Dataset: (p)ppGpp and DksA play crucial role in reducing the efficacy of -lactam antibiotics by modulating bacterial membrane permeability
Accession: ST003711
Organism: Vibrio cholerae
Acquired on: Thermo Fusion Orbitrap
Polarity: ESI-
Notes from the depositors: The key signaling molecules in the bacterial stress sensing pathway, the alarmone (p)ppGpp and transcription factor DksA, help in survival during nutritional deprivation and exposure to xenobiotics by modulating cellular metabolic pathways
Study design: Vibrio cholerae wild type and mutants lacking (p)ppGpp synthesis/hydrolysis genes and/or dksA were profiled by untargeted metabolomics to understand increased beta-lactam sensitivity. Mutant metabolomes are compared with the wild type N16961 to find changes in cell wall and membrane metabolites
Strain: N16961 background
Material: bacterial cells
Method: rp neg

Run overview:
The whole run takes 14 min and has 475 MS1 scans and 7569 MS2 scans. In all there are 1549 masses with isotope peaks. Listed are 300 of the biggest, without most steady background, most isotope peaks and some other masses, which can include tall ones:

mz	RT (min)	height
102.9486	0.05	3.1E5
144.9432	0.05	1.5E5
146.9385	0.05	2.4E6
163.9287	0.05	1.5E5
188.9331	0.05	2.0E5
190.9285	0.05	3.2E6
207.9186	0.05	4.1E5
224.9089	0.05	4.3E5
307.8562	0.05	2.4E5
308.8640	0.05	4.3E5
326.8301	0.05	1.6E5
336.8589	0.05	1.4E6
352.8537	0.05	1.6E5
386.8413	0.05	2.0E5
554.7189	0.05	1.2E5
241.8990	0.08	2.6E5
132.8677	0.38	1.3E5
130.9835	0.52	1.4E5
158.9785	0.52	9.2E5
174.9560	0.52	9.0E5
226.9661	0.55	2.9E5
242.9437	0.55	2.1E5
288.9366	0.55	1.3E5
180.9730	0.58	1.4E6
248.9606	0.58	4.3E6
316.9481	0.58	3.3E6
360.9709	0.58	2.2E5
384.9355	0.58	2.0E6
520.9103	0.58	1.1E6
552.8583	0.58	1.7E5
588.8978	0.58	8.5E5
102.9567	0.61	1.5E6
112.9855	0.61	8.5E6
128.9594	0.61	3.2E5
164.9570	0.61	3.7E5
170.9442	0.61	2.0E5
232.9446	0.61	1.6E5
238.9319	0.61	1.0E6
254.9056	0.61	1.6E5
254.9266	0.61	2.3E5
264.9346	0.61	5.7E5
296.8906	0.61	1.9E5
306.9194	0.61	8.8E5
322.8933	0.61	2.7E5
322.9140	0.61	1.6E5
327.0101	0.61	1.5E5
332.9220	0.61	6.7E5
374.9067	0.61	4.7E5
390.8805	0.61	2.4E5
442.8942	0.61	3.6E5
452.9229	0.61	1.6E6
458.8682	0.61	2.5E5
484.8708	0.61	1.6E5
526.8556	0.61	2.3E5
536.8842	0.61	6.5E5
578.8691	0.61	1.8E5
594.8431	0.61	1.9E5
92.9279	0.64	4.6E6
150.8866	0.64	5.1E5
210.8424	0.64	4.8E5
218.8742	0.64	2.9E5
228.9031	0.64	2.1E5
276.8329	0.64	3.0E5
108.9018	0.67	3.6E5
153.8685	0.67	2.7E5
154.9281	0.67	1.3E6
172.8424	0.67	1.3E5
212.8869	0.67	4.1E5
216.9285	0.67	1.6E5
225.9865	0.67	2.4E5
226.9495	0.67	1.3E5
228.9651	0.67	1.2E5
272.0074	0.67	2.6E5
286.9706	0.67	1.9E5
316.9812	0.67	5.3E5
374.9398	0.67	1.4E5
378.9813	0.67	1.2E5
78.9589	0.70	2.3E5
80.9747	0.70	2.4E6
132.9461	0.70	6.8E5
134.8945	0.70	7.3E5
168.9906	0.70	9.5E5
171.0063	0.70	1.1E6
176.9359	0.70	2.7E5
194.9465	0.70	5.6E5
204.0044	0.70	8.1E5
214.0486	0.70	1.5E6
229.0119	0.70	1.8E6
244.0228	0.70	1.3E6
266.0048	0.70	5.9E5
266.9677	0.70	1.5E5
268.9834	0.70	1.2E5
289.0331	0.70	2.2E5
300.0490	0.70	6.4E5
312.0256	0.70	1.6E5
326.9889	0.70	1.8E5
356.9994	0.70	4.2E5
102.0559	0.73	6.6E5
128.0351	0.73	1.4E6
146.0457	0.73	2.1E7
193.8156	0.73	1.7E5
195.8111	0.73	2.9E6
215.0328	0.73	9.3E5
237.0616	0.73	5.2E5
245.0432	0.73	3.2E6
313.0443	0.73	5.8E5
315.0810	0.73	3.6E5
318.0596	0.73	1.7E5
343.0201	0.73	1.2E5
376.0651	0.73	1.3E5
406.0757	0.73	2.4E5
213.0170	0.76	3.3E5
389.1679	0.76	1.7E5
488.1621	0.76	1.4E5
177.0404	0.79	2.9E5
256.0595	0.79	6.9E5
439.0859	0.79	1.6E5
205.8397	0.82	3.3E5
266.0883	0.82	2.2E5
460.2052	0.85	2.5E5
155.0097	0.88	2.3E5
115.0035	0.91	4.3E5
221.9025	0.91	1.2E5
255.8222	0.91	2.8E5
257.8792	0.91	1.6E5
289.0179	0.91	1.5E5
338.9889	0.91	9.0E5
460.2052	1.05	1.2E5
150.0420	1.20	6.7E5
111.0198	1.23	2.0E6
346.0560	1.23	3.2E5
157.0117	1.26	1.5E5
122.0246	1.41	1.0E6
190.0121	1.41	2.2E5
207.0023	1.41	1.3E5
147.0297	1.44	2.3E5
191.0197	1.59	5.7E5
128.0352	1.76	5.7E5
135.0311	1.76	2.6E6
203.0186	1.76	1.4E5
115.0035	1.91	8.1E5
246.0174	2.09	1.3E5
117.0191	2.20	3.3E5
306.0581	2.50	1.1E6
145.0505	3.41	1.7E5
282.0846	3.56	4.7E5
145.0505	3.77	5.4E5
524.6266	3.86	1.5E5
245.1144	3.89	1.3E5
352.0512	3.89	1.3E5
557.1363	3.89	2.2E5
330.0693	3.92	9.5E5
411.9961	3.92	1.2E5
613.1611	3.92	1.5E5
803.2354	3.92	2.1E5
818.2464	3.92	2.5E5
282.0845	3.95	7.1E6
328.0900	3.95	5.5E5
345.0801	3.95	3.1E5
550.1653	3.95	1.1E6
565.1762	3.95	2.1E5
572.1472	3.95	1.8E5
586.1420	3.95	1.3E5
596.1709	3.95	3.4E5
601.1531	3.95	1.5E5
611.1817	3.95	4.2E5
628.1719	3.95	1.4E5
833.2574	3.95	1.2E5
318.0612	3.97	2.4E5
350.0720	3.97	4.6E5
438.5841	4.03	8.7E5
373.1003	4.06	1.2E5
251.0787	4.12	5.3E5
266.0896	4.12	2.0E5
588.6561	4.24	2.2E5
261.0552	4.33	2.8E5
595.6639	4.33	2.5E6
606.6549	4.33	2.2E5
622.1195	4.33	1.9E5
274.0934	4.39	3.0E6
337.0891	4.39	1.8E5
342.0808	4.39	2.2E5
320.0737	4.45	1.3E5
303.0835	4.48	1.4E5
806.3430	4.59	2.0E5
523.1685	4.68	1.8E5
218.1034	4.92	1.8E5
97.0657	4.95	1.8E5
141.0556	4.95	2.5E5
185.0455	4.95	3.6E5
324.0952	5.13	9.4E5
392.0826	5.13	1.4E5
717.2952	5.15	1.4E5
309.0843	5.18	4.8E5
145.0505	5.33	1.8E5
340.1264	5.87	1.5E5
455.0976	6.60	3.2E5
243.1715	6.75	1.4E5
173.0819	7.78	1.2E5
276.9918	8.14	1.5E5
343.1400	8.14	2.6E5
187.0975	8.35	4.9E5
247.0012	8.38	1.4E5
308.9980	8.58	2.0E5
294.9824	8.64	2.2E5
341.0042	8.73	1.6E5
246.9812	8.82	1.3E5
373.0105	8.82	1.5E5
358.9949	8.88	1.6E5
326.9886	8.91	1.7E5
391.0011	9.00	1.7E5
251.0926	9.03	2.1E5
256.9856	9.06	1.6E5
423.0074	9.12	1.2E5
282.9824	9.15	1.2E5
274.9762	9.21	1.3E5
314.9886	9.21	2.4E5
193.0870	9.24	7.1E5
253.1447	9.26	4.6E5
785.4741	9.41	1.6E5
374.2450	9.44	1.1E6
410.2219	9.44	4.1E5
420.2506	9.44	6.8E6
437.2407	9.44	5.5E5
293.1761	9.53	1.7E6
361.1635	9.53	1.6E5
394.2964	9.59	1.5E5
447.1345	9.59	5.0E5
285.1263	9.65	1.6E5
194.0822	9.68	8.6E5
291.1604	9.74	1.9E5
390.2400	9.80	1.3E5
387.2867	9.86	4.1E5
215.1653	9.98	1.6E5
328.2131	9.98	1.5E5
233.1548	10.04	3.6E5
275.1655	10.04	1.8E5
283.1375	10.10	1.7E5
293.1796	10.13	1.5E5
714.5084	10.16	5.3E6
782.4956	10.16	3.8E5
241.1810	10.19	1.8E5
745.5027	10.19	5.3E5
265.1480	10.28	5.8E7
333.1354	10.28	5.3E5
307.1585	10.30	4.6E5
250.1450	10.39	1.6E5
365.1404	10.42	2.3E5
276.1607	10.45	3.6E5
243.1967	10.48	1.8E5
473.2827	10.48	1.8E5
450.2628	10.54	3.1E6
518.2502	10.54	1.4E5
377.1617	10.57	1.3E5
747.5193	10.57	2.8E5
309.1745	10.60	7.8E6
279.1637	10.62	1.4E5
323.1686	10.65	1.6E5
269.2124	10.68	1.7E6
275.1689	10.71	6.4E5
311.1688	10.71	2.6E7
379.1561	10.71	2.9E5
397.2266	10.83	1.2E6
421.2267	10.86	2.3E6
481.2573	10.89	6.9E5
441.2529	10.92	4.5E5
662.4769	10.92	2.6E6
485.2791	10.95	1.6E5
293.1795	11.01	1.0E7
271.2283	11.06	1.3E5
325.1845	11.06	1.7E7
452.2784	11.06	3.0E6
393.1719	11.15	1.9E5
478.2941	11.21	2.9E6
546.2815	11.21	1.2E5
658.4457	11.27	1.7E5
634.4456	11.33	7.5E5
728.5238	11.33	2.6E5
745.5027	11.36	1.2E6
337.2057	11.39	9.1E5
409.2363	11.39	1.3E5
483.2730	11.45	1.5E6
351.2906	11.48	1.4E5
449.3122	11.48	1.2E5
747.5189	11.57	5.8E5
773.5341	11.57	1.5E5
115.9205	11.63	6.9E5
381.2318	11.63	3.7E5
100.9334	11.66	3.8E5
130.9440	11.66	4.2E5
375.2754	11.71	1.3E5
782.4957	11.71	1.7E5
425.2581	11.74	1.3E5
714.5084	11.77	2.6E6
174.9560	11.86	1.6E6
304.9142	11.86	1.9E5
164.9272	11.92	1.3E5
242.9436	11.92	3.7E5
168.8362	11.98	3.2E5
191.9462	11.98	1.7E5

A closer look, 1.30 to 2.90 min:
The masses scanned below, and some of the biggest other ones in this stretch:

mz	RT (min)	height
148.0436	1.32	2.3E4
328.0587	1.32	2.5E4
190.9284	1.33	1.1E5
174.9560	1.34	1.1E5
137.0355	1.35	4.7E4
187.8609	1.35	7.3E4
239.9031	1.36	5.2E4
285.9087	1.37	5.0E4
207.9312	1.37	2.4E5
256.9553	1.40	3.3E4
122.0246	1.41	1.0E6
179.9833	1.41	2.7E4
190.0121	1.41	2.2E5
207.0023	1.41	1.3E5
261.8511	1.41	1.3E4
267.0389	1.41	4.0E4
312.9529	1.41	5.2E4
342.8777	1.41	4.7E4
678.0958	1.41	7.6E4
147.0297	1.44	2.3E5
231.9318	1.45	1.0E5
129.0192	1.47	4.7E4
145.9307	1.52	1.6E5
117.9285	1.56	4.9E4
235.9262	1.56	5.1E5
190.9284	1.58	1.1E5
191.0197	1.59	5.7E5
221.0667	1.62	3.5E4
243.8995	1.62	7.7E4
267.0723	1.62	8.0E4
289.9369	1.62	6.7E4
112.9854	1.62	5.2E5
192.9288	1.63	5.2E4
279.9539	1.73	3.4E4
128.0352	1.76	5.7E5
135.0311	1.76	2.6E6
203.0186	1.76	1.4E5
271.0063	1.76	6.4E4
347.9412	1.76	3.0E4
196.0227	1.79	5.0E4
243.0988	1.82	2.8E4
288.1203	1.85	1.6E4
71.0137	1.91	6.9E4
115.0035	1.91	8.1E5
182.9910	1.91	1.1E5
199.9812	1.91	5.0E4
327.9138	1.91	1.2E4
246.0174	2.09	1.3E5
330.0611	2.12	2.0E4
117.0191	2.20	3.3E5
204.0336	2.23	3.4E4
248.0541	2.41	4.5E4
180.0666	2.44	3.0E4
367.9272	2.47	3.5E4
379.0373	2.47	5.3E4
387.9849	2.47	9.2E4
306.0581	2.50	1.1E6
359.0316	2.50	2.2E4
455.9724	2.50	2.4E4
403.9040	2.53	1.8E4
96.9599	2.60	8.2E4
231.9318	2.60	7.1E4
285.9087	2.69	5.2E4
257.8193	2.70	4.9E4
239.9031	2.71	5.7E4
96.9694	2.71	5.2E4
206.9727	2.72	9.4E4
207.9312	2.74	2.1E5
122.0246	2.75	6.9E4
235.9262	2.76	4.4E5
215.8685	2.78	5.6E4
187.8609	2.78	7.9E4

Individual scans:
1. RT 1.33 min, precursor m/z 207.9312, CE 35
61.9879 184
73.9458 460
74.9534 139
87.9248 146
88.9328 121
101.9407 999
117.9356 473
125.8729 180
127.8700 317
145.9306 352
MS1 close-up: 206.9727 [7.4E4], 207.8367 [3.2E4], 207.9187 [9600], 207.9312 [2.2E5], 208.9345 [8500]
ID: Reads as inorganic or metal-containing ion. Estimated probability 0.80.

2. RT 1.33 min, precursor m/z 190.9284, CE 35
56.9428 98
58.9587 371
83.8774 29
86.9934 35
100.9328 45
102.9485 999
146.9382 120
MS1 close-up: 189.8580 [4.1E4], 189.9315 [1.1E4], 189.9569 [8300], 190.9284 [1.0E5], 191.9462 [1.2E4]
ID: Reads as inorganic or metal-containing ion. Estimated probability 0.80.

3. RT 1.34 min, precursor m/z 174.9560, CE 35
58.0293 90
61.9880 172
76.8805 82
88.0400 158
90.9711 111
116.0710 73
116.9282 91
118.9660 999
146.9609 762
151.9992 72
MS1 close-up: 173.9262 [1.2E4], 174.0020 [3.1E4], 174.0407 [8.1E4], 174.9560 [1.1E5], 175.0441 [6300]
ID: Reads as inorganic or metal-containing ion. Estimated probability 0.80.

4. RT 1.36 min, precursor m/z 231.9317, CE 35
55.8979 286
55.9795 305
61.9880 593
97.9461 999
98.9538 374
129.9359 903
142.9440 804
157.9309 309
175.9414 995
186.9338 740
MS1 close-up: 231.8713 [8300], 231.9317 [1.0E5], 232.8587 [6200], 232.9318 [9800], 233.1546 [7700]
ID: Reads as inorganic or metal-containing ion. Estimated probability 0.80.

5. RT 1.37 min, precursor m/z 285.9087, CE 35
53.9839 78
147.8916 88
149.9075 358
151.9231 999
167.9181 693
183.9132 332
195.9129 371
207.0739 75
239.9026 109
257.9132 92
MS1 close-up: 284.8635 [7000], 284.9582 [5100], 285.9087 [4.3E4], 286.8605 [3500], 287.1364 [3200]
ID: Reads as inorganic or metal-containing ion. Estimated probability 0.80.

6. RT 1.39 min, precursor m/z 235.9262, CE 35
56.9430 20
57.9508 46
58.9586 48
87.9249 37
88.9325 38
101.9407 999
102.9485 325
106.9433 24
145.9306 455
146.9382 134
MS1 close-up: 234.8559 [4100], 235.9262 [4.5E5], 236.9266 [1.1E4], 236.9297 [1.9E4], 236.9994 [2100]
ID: Reads as inorganic or metal-containing ion. Estimated probability 0.80.

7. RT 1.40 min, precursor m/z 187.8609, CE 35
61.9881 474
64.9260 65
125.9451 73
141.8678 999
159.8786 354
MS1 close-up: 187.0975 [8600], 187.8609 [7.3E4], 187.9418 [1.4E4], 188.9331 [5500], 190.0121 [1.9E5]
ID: Reads as inorganic or metal-containing ion. A better scan would help confirm this. Estimated probability 0.78.

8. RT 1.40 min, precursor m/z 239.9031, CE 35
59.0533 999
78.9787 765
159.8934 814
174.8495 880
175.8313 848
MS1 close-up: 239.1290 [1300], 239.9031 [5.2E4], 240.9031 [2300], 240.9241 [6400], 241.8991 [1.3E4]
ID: Reads as inorganic or metal-containing ion. Estimated probability 0.65.

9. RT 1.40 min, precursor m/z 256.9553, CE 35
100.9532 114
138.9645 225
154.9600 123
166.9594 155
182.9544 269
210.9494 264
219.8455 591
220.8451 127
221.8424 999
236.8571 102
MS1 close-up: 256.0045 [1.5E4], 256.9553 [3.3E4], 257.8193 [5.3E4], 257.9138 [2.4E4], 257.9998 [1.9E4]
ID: Reads as inorganic or metal-containing ion. Estimated probability 0.80.

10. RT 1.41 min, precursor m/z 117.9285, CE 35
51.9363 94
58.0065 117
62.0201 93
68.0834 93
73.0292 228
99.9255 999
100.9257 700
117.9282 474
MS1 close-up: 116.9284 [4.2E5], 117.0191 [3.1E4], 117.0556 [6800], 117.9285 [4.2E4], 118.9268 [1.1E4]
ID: Reads as inorganic or metal-containing ion. Estimated probability 0.80.

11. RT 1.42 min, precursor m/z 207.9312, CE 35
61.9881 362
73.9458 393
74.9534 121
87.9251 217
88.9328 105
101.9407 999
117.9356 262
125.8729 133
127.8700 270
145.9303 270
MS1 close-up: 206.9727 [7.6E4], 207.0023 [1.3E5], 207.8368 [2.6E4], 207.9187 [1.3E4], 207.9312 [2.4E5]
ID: Reads as inorganic or metal-containing ion. Estimated probability 0.80.

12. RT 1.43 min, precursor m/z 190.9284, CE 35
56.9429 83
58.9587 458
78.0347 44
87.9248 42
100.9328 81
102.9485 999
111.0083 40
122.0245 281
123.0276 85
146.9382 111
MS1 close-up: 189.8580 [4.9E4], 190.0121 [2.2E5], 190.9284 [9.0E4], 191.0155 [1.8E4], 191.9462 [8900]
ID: Reads as inorganic or metal-containing ion. Estimated probability 0.80.

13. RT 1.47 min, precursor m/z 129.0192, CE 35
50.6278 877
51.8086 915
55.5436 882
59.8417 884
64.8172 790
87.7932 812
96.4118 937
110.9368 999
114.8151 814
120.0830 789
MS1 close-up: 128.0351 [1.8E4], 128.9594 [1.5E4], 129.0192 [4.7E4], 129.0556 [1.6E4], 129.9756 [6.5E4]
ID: Ion formula probably C5H5O4-. This ion alone may not settle the call. Much of the strong signal is not assigned to this ion.

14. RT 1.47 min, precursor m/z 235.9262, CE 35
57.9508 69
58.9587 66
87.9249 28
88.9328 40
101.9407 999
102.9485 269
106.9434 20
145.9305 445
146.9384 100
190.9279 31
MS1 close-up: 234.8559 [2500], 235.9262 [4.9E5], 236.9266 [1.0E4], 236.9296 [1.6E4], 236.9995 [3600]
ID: Reads as inorganic or metal-containing ion. Estimated probability 0.80.

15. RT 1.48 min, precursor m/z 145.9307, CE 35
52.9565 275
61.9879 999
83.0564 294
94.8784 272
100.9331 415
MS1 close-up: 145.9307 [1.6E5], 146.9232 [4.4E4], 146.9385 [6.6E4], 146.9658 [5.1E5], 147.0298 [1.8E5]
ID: Reads as inorganic or metal-containing ion. Estimated probability 0.65.

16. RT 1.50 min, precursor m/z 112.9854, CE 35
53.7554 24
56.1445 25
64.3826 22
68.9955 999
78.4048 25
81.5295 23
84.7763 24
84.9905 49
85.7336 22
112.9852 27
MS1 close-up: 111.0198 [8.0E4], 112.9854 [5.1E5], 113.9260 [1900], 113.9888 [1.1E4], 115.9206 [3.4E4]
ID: Likely Trifluoroacetic acid, O=C(O)C(F)(F)F (C2HF3O2, [M-H]-). Estimated probability 0.81. Likely class: Carboxylic acids and derivatives.
Ranked candidates for C2HF3O2 [M-H]-:
- Trifluoroacetic acid, O=C(O)C(F)(F)F 81%
- not listed 19%
Fragment ions:
- 112.9852 = C2F3O2- (precursor)
- 84.9905 = CF3O- (CO lost)
- 68.9955 = CF3- (CO2 lost)

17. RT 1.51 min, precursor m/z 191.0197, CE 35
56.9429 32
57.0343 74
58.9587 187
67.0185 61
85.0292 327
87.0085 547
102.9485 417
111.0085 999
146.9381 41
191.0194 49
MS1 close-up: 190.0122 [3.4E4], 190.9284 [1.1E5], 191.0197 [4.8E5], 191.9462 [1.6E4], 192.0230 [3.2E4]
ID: Neutral formula C6H8O7 ([M-H]-); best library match Citric acid, SMILES O=C(O)CC(O)(CC(=O)O)C(=O)O.
Fragment ions:
- 191.0194 = C6H7O7- (precursor)
- 111.0085 = C5H3O3- (CH4O4 lost)
- 87.0085 = C3H3O3-
- 85.0292 = C4H5O2-
- 67.0185 = C4H3O-
- 57.0343 = C3H5O-

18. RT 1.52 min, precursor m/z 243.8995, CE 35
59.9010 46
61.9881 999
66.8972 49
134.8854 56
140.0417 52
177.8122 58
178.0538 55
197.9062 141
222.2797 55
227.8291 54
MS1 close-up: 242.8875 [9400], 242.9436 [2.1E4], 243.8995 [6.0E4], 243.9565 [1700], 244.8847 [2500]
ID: Reads as inorganic or metal-containing ion. A better scan would help confirm this. Estimated probability 0.78.

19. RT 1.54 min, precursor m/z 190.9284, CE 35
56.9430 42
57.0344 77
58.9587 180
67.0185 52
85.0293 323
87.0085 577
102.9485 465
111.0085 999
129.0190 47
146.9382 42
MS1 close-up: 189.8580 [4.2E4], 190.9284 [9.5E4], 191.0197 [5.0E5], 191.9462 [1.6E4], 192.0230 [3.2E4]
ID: Reads as inorganic or metal-containing ion. Estimated probability 0.80. The spectrum may be mixed.

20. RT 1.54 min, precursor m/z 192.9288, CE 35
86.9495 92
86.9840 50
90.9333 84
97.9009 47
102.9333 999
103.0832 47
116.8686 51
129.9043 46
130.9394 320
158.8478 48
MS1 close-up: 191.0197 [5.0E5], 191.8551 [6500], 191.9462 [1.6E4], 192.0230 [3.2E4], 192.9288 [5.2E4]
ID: Reads as inorganic or metal-containing ion. Estimated probability 0.80.

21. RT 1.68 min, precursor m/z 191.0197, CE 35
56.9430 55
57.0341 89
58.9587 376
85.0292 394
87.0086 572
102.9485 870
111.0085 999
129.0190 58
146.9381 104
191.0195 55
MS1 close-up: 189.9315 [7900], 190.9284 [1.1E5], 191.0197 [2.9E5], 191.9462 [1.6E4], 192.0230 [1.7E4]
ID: Citric acid, O=C(O)CC(O)(CC(=O)O)C(=O)O; C6H8O7, [M-H]-. No standard was run. Estimated probability 0.95. Likely class: Carboxylic acids and derivatives.
Ranked candidates for C6H8O7 [M-H]-:
- Citric acid, O=C(O)CC(O)(CC(=O)O)C(=O)O 95%
- not listed 5%
Fragment ions:
- 191.0195 = C6H7O7- (precursor)
- 129.0190 = C5H5O4- (CH2O3 lost)
- 111.0085 = C5H3O3- (CH4O4 lost)
- 87.0086 = C3H3O3-
- 85.0292 = C4H5O2-
- 57.0341 = C3H5O-

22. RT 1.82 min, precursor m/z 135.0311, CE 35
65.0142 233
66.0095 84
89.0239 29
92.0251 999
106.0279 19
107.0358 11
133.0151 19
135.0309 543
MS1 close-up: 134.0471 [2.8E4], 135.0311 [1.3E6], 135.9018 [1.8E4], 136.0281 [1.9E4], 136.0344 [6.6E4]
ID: The ion is C5H3N4O-. Estimated probability 1.00.
Fragment ions:
- 135.0309 = C5H3N4O- (precursor)
- 92.0251 = C4H2N3- (HNCO lost)
- 65.0142 = C3HN2- (C2H2N2O lost)

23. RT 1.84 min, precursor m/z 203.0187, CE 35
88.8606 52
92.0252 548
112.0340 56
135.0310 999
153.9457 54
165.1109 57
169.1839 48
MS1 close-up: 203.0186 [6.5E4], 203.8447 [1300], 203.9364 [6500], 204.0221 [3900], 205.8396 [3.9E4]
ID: Ion C6H4N4NaO3-, likely [M-H+HCOONa]- of C5H4N4O; structure open. This ion alone may not settle the call. Estimated probability 0.93.
Fragment ions:
- 135.0310 = C5H3N4O- (CHNaO2 lost)
- 92.0252 = C4H2N3-

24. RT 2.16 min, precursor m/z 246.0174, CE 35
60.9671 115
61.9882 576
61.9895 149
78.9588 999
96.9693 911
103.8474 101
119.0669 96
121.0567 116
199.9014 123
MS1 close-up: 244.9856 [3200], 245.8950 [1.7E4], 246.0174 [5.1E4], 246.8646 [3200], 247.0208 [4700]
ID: The ion is C8H9NO6P-. Estimated probability 1.00.
Fragment ions:
- 96.9693 = H2O4P-
- 78.9588 = O3P-

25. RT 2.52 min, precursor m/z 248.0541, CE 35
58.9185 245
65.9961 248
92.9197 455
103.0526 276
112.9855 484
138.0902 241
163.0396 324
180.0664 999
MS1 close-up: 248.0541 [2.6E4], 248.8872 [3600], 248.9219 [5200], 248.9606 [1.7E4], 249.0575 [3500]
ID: The ion is C10H11NNaO5-. Estimated probability 0.93. Likely class: Carboxylic acids and derivatives. This ion alone may not settle the call.
Fragment ions:
- 180.0664 = C9H10NO3- (CHNaO2 lost)
- 163.0396 = C9H7O3- (CH4NNaO2 lost)
- 112.9855 = C2H2NaO4-
- 65.9961 = CHNNaO-

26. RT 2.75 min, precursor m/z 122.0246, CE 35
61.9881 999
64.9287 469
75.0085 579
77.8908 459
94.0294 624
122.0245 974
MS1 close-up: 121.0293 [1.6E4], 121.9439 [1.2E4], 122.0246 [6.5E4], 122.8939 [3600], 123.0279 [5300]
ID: Ion formula probably C6H4NO2-. A better scan would help confirm this. Much of the strong signal is not assigned to this ion.

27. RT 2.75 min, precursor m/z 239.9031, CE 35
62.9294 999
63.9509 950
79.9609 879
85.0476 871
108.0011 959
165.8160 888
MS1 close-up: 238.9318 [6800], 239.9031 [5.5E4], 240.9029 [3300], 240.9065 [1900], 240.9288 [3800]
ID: Reads as inorganic or metal-containing ion. Estimated probability 0.65.

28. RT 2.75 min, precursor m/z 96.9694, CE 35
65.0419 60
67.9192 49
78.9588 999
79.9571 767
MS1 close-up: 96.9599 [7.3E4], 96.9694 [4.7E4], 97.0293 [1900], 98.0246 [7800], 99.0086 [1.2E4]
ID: Reads as inorganic or metal-containing ion. Estimated probability 0.65. The spectrum may be mixed.

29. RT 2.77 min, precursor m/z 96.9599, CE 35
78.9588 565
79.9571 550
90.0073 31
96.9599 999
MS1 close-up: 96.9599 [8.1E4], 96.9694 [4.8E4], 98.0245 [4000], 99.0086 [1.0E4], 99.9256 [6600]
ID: Reads as inorganic or metal-containing ion. A better scan would help confirm this. Estimated probability 0.78.

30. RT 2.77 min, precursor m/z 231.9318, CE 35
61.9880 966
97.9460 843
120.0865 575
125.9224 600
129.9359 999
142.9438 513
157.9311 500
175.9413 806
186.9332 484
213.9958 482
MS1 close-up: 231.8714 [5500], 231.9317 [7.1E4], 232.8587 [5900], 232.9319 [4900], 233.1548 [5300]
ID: Reads as inorganic or metal-containing ion. Estimated probability 0.80.

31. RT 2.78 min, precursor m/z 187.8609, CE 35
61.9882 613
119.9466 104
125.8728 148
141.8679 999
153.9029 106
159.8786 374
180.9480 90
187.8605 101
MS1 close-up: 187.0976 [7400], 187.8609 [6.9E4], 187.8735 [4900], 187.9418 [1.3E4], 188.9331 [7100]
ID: Reads as inorganic or metal-containing ion. Estimated probability 0.80.

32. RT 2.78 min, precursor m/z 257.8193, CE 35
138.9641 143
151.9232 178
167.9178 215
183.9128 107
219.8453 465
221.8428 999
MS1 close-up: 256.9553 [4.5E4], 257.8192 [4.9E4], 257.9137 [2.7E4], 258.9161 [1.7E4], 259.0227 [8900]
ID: Reads as inorganic or metal-containing ion. Estimated probability 0.80.

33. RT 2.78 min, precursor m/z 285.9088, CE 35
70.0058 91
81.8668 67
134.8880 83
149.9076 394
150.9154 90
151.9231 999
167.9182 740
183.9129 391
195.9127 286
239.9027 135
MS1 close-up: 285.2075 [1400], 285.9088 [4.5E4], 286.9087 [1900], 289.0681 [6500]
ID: Reads as inorganic or metal-containing ion. Estimated probability 0.80.

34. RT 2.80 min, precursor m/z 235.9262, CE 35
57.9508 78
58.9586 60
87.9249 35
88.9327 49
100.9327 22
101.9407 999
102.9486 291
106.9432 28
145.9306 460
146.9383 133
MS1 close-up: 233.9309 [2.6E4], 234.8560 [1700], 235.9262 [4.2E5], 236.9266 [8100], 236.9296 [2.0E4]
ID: Reads as inorganic or metal-containing ion. Estimated probability 0.80.

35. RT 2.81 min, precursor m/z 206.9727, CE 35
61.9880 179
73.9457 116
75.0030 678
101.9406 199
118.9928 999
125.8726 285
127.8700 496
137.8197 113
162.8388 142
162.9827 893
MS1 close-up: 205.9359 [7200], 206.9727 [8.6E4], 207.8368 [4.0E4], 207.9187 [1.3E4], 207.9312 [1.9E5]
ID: Reads as inorganic or metal-containing ion. Estimated probability 0.80.

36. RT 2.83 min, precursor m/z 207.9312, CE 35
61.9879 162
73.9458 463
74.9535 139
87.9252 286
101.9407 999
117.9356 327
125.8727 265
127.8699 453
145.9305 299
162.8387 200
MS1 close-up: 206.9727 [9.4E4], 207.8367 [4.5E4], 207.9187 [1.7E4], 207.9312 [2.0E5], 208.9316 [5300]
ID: Reads as inorganic or metal-containing ion. Estimated probability 0.80.

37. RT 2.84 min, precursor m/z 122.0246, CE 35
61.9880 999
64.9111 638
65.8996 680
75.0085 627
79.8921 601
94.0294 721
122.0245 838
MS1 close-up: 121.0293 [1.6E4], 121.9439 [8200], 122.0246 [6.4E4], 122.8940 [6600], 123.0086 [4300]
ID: Ion formula probably C6H4NO2-. A better scan would help confirm this. Much of the strong signal is not assigned to this ion.

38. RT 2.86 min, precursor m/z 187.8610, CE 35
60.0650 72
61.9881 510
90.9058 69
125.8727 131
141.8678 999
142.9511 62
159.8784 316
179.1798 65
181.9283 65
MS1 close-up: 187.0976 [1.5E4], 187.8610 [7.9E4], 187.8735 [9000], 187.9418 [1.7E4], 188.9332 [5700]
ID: Reads as inorganic or metal-containing ion. Estimated probability 0.80.

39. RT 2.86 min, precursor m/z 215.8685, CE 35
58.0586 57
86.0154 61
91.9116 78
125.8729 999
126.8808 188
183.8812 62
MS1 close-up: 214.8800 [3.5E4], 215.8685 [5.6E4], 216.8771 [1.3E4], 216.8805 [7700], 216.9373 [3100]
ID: Reads as inorganic or metal-containing ion. Estimated probability 0.80.

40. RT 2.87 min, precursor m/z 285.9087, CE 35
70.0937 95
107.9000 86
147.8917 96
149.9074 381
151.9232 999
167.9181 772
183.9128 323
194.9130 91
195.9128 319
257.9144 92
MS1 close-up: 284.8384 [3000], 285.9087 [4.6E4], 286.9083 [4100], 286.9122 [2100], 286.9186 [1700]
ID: Reads as inorganic or metal-containing ion. Estimated probability 0.80.

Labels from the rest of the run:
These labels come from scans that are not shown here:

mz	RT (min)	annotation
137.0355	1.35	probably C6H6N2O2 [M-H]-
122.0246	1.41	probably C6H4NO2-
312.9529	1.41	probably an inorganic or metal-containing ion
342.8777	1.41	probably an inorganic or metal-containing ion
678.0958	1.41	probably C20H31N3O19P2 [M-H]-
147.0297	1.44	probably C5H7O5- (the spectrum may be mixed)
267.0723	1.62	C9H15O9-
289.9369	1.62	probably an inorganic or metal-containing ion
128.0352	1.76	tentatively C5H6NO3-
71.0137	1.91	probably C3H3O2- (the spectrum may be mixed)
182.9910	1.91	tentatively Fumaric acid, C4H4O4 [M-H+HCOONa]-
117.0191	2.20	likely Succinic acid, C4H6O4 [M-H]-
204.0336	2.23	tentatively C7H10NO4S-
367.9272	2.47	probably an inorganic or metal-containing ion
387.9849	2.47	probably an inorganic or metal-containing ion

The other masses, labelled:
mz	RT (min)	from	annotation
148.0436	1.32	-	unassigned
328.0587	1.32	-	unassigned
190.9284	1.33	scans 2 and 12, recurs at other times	probably an inorganic or metal-containing ion (perhaps background, or a peak's tail)
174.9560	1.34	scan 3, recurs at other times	probably an inorganic or metal-containing ion (perhaps background, or a peak's tail)
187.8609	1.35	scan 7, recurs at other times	probably an inorganic or metal-containing ion (perhaps background, or a peak's tail)
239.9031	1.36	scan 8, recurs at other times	probably an inorganic or metal-containing ion (perhaps background, or a peak's tail)
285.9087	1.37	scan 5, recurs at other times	probably an inorganic or metal-containing ion (perhaps background, or a peak's tail)
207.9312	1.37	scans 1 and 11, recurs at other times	probably an inorganic or metal-containing ion (perhaps background, or a peak's tail)
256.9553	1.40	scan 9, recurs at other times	probably an inorganic or metal-containing ion (perhaps background, or a peak's tail)
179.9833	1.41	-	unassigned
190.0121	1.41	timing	probably [M-H+HCOONa]- of the molecule that gives 122.0246 (C6H5NO2)
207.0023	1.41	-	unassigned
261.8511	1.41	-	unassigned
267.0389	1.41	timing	probably [2M+Na-2H]- of the molecule that gives 122.0246 (C6H5NO2)
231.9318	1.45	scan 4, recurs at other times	probably an inorganic or metal-containing ion (perhaps background, or a peak's tail)
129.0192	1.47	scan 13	tentatively C5H5O4- (the spectrum may be mixed)
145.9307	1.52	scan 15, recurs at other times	probably an inorganic or metal-containing ion (perhaps background, or a peak's tail)
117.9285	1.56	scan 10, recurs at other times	probably an inorganic or metal-containing ion (perhaps background, or a peak's tail)
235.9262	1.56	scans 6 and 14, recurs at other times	probably an inorganic or metal-containing ion (perhaps background, or a peak's tail)
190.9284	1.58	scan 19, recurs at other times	probably an inorganic or metal-containing ion (perhaps background, or a peak's tail)
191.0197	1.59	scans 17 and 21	putatively Citric acid, C6H8O7 [M-H]-
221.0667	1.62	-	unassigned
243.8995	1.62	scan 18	probably an inorganic or metal-containing ion
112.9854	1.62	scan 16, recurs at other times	likely Trifluoroacetic acid, C2HF3O2 [M-H]-, usually a lab contaminant (perhaps background, or a peak's tail)
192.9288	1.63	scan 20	probably an inorganic or metal-containing ion
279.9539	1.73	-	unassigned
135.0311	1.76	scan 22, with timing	probably [M-H]- of the molecule that gives 203.0186 (C5H4N4O)
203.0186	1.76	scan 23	probably C5H4N4O [M-H+HCOONa]-
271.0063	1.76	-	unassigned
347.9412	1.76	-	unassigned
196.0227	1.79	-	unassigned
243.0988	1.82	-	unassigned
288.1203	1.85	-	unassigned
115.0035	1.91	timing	probably [M-H]- of the molecule that gives 182.9910 (tentatively Fumaric acid)
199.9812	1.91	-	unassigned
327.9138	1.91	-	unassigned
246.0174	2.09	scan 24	C8H9NO6P-
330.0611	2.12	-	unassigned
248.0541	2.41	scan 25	probably C10H11NNaO5-
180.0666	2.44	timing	probably an in-source fragment of the molecule that gives 248.0541 (C10H11NNaO5-)
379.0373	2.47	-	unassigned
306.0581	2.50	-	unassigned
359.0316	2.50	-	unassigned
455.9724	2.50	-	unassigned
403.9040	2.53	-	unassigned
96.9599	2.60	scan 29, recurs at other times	probably an inorganic or metal-containing ion (perhaps background, or a peak's tail)
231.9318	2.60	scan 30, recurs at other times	probably an inorganic or metal-containing ion (perhaps background, or a peak's tail)
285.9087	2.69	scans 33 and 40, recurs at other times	probably an inorganic or metal-containing ion (perhaps background, or a peak's tail)
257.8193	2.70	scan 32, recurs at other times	probably an inorganic or metal-containing ion (perhaps background, or a peak's tail)
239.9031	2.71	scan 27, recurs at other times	probably an inorganic or metal-containing ion (perhaps background, or a peak's tail)
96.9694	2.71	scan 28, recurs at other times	probably an inorganic or metal-containing ion (perhaps background, or a peak's tail)
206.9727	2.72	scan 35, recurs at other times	probably an inorganic or metal-containing ion (perhaps background, or a peak's tail)
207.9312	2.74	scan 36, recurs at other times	probably an inorganic or metal-containing ion (perhaps background, or a peak's tail)
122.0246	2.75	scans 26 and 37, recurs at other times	tentatively C6H4NO2- (the spectrum may be mixed) (perhaps background, or a peak's tail)
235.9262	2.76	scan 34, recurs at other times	probably an inorganic or metal-containing ion (perhaps background, or a peak's tail)
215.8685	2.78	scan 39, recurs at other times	probably an inorganic or metal-containing ion (perhaps background, or a peak's tail)
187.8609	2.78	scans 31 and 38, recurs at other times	probably an inorganic or metal-containing ion (perhaps background, or a peak's tail)

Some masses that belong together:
- At 1.41 min, 3 masses probably come from one molecule, C6H5NO2: 122.0246 [M-H]-, 190.0121 [M-H+HCOONa]- and 267.0389 [2M+Na-2H]-.
- At 1.76 min, 2 masses probably come from one molecule, C5H4N4O: 203.0186 [M-H+HCOONa]- and 135.0311 [M-H]-.
- At 1.91 min, 2 masses probably come from one molecule, tentatively Fumaric acid (C4H4O4): 182.9910 [M-H+HCOONa]- and 115.0035 [M-H]-.